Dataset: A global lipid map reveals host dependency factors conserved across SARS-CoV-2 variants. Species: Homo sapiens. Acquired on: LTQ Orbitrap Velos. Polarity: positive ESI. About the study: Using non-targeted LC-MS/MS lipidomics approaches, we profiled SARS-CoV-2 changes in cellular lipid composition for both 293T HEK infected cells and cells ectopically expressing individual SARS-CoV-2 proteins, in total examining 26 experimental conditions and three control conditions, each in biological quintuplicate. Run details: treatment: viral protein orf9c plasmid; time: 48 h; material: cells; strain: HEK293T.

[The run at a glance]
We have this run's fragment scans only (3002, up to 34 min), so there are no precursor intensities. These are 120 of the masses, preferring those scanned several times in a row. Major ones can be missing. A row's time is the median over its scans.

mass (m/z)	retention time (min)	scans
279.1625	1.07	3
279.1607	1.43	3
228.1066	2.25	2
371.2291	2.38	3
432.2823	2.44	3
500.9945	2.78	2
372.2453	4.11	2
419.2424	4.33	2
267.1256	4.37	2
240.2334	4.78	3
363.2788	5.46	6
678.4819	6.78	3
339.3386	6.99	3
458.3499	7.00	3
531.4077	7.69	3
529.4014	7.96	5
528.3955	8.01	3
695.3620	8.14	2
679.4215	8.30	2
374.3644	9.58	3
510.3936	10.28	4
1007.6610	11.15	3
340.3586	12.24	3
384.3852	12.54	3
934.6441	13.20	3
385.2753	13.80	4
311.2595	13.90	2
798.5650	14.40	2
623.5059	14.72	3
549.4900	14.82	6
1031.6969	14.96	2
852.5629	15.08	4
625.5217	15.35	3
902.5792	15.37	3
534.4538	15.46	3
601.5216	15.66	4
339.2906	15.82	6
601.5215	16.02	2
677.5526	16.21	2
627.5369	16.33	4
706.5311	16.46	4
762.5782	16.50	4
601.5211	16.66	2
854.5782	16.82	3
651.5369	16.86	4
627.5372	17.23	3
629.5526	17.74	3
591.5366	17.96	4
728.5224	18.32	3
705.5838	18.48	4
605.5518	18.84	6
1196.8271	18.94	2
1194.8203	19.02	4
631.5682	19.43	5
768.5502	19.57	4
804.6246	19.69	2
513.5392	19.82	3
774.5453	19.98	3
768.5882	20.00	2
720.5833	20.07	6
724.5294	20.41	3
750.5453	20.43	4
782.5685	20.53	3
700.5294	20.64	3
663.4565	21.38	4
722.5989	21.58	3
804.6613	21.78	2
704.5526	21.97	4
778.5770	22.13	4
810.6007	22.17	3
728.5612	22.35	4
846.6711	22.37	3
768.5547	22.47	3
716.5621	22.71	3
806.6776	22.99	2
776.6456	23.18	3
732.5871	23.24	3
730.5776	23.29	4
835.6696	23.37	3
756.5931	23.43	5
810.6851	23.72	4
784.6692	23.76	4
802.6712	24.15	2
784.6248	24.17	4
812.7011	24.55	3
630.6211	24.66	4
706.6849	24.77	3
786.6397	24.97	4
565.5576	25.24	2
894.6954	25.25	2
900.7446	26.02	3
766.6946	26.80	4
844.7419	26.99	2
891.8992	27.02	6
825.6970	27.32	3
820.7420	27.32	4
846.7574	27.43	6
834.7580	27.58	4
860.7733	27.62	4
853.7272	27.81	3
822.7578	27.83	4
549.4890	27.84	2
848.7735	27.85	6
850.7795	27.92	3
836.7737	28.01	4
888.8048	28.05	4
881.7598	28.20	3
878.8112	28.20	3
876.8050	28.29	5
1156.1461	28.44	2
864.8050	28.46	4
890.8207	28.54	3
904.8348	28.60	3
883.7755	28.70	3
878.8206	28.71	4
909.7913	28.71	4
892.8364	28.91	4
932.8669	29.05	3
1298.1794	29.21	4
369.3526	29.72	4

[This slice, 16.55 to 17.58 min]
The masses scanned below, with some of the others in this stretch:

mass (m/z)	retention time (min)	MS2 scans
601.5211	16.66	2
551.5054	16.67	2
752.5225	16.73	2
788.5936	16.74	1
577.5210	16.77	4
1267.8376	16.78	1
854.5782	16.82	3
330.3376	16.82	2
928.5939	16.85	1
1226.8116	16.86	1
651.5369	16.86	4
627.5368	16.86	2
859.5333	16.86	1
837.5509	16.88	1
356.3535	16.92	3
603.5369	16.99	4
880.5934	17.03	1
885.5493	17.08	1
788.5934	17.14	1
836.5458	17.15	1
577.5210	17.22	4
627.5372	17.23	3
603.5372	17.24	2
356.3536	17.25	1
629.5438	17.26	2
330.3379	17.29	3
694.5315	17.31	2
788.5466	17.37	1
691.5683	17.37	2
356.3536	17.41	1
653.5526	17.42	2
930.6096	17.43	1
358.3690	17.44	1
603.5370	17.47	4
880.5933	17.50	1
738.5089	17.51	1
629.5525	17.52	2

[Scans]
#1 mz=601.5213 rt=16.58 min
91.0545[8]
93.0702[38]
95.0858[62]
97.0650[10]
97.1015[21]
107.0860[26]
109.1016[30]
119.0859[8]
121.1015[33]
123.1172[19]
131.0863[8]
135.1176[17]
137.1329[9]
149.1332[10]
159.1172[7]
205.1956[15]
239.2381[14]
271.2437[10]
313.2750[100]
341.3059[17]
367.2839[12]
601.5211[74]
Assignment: Fragment formulas: 313.2750 C19H37O3+, 121.1015 C9H13+, 109.1016 C8H13+, 107.0860 C8H11+, 95.0858 C7H11+, 93.0702 C7H9+. Ion formula probably C39H69O4+.

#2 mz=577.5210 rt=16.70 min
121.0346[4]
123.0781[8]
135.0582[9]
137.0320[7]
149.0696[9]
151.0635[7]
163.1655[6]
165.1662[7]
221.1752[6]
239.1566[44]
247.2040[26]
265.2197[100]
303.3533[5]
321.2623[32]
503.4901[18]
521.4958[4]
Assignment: The ion is C37H69O4+. A better scan would help confirm this. Some main peaks are unassigned, so the spectrum may be mixed.

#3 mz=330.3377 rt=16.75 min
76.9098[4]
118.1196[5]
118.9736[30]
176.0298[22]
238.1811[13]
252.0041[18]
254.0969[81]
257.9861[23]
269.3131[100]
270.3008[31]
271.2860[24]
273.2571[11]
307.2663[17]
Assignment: Ion formula probably C20H44NO2+. Some main peaks are unassigned, so the spectrum may be mixed.

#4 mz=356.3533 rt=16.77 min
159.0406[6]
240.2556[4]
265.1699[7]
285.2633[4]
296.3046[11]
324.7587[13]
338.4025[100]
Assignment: Ion formula probably C22H46NO2+. Some main peaks are unassigned, so the spectrum may be mixed.

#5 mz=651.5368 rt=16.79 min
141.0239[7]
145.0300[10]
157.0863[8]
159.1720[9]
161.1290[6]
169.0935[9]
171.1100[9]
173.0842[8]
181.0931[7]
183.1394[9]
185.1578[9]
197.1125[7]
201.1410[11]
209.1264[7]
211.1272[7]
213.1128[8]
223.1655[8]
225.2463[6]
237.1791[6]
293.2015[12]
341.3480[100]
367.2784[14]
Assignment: Ion formula probably C43H71O4+. A better scan would help confirm this. Some main peaks are unassigned, so the spectrum may be mixed.

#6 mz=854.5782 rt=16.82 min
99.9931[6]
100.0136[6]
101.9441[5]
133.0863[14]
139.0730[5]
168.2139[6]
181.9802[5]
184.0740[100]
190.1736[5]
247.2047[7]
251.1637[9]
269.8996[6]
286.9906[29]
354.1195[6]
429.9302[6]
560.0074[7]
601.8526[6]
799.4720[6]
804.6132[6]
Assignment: Ion formula probably C43H85NO13P+.

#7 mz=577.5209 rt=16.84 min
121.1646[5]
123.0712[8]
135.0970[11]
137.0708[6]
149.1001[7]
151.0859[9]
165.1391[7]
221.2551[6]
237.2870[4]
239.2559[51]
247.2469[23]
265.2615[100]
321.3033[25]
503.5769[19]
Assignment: The ion is C37H69O4+. A better scan would help confirm this. Some main peaks are unassigned, so the spectrum may be mixed.

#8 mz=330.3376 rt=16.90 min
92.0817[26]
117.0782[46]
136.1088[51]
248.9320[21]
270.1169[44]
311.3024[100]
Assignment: Ion formula probably C20H44NO2+. Some main peaks are unassigned, so the spectrum may be mixed.

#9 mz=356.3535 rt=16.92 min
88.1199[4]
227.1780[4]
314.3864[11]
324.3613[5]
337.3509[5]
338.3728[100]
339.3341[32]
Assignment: The ion is C22H46NO2+. Some main peaks are unassigned, so the spectrum may be mixed.

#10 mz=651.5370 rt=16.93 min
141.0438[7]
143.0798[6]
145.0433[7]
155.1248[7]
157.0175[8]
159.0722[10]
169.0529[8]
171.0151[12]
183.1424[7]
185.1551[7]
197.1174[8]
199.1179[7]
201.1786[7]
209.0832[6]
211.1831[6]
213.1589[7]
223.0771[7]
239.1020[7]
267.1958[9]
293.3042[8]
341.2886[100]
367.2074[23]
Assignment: Fragment formulas: 267.1958 C16H27O3+, 197.1174 C11H17O3+. Ion formula probably C43H71O4+. Some main peaks are unassigned, so the spectrum may be mixed.

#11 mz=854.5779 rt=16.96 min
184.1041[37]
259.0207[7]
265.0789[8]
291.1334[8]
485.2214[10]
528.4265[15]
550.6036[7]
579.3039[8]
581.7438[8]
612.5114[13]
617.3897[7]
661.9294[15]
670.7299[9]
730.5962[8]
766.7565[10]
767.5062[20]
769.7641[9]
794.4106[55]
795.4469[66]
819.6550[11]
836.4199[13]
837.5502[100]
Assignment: Precursor loses NH3 to 837.5502. Ion formula probably C43H85NO13P+. A better scan would help confirm this.

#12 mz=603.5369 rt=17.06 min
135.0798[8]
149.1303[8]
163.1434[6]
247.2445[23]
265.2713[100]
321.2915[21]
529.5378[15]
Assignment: Precursor loses C2H2O3 to 529.5378. Ion formula probably C39H71O4+. Some main peaks are unassigned, so the spectrum may be mixed.

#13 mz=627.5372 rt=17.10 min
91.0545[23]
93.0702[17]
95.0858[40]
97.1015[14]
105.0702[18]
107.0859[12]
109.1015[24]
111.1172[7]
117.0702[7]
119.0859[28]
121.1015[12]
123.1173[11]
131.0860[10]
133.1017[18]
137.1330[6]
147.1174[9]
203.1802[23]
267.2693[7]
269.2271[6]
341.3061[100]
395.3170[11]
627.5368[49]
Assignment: Fragments: 341.3061 C21H41O3+, 203.1802 C15H23+, 119.0859 C9H11+, 109.1015 C8H13+, 95.0858 C7H11+, 91.0545 C7H7+. Ion formula probably C41H71O4+.

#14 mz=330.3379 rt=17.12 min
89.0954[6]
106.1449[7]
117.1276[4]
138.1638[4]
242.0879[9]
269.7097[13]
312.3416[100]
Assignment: The ion is C20H44NO2+. Some main peaks are unassigned, so the spectrum may be mixed.

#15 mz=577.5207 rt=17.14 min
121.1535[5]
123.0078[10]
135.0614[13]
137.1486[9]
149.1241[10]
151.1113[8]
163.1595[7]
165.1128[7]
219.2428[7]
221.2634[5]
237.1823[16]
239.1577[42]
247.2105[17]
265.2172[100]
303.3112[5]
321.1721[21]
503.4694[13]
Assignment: Assigned product ions: 265.2172 C17H29O2+, 165.1128 C7H17O4+. Ion formula probably C37H69O4+. Some main peaks are unassigned, so the spectrum may be mixed.

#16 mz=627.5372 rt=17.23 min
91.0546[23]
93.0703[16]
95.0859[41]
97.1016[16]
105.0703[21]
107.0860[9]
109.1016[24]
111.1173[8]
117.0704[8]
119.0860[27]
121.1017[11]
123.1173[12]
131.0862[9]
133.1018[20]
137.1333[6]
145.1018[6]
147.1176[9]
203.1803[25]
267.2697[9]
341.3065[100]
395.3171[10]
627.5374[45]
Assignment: Assigned ions: 341.3065 C21H41O3+, 203.1803 C15H23+, 119.0860 C9H11+, 109.1016 C8H13+, 95.0859 C7H11+, 91.0546 C7H7+. Ion formula probably C41H71O4+.

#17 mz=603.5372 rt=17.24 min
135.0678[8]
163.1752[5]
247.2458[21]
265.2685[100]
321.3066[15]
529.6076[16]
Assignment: Ion formula probably C39H71O4+. Some main peaks are unassigned, so the spectrum may be mixed.

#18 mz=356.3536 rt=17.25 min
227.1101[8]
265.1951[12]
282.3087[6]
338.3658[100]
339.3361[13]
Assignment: The ion is C22H46NO2+. Some main peaks are unassigned, so the spectrum may be mixed.

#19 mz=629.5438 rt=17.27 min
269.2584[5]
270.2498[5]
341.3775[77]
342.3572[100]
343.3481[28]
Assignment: Ion formula probably C41H71O4+. What was isolated is the M+2 isotope of that ion.

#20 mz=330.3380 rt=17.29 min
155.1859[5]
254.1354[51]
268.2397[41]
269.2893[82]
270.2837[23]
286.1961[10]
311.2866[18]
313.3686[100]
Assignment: Ion formula probably C20H44NO2+. Some main peaks are unassigned, so the spectrum may be mixed.

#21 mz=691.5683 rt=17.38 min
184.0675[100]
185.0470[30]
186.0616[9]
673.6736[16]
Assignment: Ion formula probably C38H78N2O6P+. What was isolated is the M+2 isotope of that ion.

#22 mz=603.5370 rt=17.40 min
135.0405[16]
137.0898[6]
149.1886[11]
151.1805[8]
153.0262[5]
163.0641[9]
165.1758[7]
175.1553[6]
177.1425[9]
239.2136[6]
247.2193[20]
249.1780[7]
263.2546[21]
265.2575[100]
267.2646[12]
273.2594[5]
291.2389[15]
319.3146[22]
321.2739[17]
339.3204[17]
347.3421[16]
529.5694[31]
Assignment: Ion formula probably C39H71O4+. Some main peaks are unassigned, so the spectrum may be mixed.

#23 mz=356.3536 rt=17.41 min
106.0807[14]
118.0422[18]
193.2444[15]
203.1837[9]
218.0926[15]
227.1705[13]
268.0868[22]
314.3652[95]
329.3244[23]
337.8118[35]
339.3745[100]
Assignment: Ion formula probably C22H46NO2+. Some main peaks are unassigned, so the spectrum may be mixed.

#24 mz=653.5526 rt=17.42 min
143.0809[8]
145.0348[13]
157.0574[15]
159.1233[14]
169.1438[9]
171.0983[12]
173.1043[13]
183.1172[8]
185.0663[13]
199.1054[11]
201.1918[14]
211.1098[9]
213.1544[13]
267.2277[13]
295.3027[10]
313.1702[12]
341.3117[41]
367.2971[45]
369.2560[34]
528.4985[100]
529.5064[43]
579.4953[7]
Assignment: The ion is C43H73O4+. A better scan would help confirm this. Some main peaks are unassigned, so the spectrum may be mixed.

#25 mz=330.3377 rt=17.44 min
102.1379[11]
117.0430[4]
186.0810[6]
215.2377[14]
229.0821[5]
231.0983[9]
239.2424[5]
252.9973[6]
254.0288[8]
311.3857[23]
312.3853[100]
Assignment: The ion is C20H44NO2+. Some main peaks are unassigned, so the spectrum may be mixed.

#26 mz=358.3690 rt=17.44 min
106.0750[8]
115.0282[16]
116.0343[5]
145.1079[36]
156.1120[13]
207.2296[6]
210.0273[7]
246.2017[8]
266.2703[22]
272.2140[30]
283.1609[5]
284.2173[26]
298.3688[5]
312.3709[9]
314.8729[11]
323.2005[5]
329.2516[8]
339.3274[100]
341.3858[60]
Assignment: Ion formula probably C22H48NO2+.

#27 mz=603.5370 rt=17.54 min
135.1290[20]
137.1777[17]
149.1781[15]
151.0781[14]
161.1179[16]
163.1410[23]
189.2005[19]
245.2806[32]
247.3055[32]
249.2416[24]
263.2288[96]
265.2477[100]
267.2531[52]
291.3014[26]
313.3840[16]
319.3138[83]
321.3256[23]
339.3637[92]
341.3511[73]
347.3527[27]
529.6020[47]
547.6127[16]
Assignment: Assigned product ions: 339.3637 C23H47O+, 161.1179 C8H17O3+. Ion formula probably C39H71O4+. Some main peaks are unassigned, so the spectrum may be mixed.

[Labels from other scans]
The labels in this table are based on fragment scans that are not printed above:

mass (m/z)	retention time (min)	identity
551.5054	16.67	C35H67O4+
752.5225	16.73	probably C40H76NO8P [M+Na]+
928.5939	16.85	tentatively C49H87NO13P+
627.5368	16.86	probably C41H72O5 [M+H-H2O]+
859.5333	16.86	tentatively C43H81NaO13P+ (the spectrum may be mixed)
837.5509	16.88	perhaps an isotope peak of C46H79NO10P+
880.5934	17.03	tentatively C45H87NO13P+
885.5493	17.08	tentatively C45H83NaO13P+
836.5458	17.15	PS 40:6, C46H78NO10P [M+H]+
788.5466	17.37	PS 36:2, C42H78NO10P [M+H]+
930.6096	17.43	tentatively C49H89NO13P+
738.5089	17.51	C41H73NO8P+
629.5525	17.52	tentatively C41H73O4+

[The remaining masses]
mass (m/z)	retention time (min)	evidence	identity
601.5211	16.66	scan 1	tentatively C39H69O4+
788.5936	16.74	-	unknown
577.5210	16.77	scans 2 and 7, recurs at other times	probably C37H69O4+ (the spectrum may be mixed) (perhaps background, or a peak's tail)
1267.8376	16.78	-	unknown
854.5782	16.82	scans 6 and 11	tentatively C43H85NO13P+
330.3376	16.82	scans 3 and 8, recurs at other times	tentatively C20H44NO2+ (the spectrum may be mixed) (perhaps background, or a peak's tail)
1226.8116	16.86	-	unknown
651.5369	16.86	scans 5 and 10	tentatively C43H71O4+ (the spectrum may be mixed)
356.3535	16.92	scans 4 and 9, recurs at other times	tentatively C22H46NO2+ (the spectrum may be mixed) (perhaps background, or a peak's tail)
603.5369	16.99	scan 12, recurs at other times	tentatively C39H71O4+ (the spectrum may be mixed) (perhaps background, or a peak's tail)
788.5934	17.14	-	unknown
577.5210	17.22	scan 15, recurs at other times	tentatively C37H69O4+ (the spectrum may be mixed) (perhaps background, or a peak's tail)
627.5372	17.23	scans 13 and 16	tentatively C41H71O4+
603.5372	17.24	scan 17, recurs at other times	tentatively C39H71O4+ (the spectrum may be mixed) (perhaps background, or a peak's tail)
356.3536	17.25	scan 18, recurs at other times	probably C22H46NO2+ (the spectrum may be mixed) (perhaps background, or a peak's tail)
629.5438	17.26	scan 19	perhaps an isotope peak of C41H71O4+
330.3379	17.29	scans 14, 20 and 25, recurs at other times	probably C20H44NO2+ (the spectrum may be mixed) (perhaps background, or a peak's tail)
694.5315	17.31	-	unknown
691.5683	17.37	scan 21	perhaps an isotope peak of C38H78N2O6P+
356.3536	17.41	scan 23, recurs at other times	tentatively C22H46NO2+ (the spectrum may be mixed) (perhaps background, or a peak's tail)
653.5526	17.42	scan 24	probably C43H73O4+ (the spectrum may be mixed)
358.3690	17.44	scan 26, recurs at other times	tentatively C22H48NO2+ (perhaps background, or a peak's tail)
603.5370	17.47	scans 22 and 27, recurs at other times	tentatively C39H71O4+ (the spectrum may be mixed) (perhaps background, or a peak's tail)
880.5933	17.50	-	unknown